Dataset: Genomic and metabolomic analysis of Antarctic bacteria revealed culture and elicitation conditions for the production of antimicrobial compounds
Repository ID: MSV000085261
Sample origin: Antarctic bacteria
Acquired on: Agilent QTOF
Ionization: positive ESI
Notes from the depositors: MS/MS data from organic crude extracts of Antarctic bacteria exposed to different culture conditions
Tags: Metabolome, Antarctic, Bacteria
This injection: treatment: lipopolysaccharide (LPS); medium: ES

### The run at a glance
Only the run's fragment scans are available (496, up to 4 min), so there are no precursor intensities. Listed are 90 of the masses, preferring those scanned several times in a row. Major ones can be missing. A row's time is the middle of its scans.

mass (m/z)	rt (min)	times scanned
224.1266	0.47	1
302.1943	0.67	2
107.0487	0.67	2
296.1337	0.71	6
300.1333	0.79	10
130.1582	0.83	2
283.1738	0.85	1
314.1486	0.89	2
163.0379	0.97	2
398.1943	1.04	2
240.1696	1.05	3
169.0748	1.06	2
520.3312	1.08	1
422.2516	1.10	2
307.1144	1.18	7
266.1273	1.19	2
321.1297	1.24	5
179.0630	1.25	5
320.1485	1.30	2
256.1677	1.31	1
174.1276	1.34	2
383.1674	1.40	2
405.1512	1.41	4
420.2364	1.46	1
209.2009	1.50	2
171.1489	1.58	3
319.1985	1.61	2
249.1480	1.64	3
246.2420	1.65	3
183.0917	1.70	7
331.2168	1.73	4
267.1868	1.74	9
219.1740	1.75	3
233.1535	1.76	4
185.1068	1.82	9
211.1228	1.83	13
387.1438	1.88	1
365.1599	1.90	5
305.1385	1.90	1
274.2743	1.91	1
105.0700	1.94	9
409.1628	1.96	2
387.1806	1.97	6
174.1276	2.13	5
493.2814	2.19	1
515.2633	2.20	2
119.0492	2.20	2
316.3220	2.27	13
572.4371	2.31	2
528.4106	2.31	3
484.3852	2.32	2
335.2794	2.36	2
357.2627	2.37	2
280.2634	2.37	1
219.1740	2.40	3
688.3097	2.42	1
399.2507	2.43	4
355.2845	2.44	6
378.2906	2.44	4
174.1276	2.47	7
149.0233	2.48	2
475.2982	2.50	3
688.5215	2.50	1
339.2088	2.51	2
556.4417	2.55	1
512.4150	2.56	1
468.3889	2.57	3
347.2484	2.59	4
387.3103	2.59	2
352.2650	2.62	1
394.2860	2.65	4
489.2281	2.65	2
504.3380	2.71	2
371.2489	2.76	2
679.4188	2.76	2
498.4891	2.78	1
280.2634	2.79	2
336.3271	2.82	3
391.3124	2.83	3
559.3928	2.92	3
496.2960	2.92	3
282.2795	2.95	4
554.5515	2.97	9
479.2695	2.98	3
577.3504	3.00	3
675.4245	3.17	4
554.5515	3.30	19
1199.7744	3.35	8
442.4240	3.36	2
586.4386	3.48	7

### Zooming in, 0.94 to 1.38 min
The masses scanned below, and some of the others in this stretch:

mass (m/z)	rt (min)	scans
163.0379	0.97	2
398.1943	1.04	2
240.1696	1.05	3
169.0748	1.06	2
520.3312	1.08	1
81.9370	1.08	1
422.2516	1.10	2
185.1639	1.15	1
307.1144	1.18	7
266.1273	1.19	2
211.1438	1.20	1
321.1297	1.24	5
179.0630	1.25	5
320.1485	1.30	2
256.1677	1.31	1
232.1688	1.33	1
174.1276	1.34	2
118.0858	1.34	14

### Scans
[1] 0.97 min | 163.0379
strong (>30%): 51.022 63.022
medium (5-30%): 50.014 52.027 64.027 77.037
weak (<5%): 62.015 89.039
Assigned ions: 89.039 C7H5+, 77.037 C6H5+, 63.022 C5H3+, 51.022 C4H3+. Ion formula probably C9H7O3+.

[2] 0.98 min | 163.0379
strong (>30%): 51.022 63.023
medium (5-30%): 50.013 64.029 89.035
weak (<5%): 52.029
Fragment formulas: 63.023 C5H3+, 51.022 C4H3+. Ion formula probably C9H7O3+.

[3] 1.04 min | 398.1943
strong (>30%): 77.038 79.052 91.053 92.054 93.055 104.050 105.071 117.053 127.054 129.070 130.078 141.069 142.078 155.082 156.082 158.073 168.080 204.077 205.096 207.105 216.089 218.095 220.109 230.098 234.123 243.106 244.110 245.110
Fragments with one fitting formula: 129.070 C10H9+, 127.054 C10H7+, 117.053 C5H9O3+, 77.038 C6H5+. No formula scored well. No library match.

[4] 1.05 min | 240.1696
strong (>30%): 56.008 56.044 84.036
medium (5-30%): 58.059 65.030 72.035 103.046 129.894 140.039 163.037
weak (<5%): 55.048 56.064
Ion formula probably C12H22N3O2+. A better scan would help confirm this. Much of the strong signal is not assigned to this ion.

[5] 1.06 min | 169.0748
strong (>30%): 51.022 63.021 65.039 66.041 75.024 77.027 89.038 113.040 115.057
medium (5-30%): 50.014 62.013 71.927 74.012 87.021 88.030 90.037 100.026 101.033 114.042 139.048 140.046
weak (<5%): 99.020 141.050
Tentatively Norharman, c1ccc2c(c1)[nH]c1cnccc12 or a related isomer (C11H8N2, [M+H]+). A better scan would help confirm this.

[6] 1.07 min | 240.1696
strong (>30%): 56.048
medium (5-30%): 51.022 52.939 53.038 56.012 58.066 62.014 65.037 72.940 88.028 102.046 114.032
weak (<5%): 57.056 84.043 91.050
Ion formula probably C12H22N3O2+. A better scan would help confirm this.

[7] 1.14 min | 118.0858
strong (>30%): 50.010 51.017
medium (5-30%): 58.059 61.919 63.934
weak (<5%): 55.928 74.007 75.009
The ion is C5H12NO2+. A better scan would help confirm this. Much of the strong signal is not assigned to this ion.

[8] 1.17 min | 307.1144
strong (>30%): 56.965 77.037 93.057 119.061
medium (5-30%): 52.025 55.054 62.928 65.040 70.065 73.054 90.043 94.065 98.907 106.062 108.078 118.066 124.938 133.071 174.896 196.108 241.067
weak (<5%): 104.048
Fragments with one fitting formula: 70.065 C4H8N+, 55.054 C4H7+. No formula scored well. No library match.

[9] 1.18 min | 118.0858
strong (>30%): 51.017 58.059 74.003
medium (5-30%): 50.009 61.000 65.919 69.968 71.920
The ion is C5H12NO2+. A better scan would help confirm this. Much of the strong signal is not assigned to this ion.

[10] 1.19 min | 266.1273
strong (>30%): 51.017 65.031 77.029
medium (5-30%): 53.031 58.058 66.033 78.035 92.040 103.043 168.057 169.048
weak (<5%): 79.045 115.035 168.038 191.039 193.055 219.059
The ion is C16H16N3O+. A better scan would help confirm this. Much of the strong signal is not assigned to this ion.

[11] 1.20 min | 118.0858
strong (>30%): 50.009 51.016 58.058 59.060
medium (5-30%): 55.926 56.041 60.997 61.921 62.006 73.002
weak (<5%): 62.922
The ion is C5H12NO2+. Much of the strong signal is not assigned to this ion.

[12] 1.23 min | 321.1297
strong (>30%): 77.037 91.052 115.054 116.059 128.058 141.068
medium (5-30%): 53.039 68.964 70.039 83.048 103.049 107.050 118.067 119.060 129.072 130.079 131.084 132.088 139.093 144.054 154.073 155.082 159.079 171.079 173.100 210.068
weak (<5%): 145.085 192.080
Mass differences fit C6H12O6 to 141.068. Fragments with one fitting formula: 115.054 C9H7+, 53.039 C4H5+. No formula scored well. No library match.

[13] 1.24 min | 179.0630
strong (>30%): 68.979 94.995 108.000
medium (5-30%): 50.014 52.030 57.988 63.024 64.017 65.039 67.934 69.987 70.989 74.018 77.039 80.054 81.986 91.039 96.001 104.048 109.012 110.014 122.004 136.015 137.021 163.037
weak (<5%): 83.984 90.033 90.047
Fragment formulas: 94.995 C5H3S+, 68.979 C3HS+, 65.039 C5H5+, 63.024 C5H3+. Tentatively N,N-dimethyl-1,3-benzothiazol-2-amine, CN(C)c1nc2ccccc2s1 (C9H10N2S, [M+H]+).
Possible structures for C9H10N2S [M+H]+ (probability): N,N-dimethyl-1,3-benzothiazol-2-amine, CN(C)c1nc2ccccc2s1: 0.60; something else: 0.40

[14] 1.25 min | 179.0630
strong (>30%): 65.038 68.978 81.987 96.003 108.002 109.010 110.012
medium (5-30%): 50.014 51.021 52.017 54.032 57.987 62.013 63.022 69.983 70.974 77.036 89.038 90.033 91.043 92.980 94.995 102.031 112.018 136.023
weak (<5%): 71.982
Assigned ions: 68.978 C3HS+, 65.038 C5H5+. Ion C9H11N2S+, likely [M+H]+ of C9H10N2S; structure open.
Possible structures for C9H10N2S [M+H]+ (probability): N,N-dimethyl-1,3-benzothiazol-2-amine, CN(C)c1nc2ccccc2s1: 0.36; something else: 0.64

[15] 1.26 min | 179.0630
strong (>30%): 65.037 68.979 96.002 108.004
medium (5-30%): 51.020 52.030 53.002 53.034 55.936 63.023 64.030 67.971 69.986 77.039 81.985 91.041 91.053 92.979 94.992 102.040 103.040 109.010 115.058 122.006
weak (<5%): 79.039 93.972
Assigned ions: 109.010 C6H5S+, 77.039 C6H5+, 68.979 C3HS+, 63.023 C5H3+. Tentatively N,N-dimethyl-1,3-benzothiazol-2-amine, CN(C)c1nc2ccccc2s1 (C9H10N2S, [M+H]+).
Possible structures for C9H10N2S [M+H]+ (probability): N,N-dimethyl-1,3-benzothiazol-2-amine, CN(C)c1nc2ccccc2s1: 0.60; something else: 0.40

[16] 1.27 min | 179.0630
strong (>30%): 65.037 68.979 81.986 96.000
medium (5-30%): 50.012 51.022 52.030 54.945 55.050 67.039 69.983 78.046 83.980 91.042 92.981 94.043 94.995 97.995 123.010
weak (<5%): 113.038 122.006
Peaks explained: 94.995 C5H3S+, 68.979 C3HS+, 65.037 C5H5+, 51.022 C4H3+. Ion C9H11N2S+, likely [M+H]+ of C9H10N2S; structure open.

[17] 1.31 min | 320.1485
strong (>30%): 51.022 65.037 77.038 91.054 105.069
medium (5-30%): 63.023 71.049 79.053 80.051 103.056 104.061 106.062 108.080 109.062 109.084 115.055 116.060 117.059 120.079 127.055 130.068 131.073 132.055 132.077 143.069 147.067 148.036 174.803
Peaks explained: 105.069 C8H9+, 91.054 C7H7+, 77.038 C6H5+. Ion formula probably C17H22NO5+.

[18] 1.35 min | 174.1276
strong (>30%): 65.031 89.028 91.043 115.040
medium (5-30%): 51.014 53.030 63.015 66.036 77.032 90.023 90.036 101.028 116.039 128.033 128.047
Ion formula probably C12H16N+. Much of the strong signal is not assigned to this ion.

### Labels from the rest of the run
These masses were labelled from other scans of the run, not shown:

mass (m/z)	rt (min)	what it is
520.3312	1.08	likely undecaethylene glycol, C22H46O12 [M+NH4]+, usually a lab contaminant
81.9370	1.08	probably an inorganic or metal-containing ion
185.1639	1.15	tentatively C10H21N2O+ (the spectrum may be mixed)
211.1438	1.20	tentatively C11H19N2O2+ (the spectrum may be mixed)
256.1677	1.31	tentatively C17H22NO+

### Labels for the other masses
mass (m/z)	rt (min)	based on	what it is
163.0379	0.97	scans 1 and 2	tentatively C9H7O3+
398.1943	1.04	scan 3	no label
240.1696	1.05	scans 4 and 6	tentatively C12H22N3O2+ (the spectrum may be mixed)
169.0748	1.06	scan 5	tentatively Norharman or an isomer, C11H8N2 [M+H]+
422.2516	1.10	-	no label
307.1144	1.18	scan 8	no label
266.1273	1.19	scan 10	probably C16H16N3O+ (the spectrum may be mixed)
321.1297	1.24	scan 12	no label
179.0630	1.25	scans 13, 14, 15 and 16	tentatively N,N-dimethyl-1,3-benzothiazol-2-amine, C9H10N2S [M+H]+, usually a lab contaminant
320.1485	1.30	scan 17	tentatively C17H22NO5+
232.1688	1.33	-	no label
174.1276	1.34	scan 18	tentatively C12H16N+ (the spectrum may be mixed)
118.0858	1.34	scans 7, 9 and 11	probably C5H12NO2+ (the spectrum may be mixed)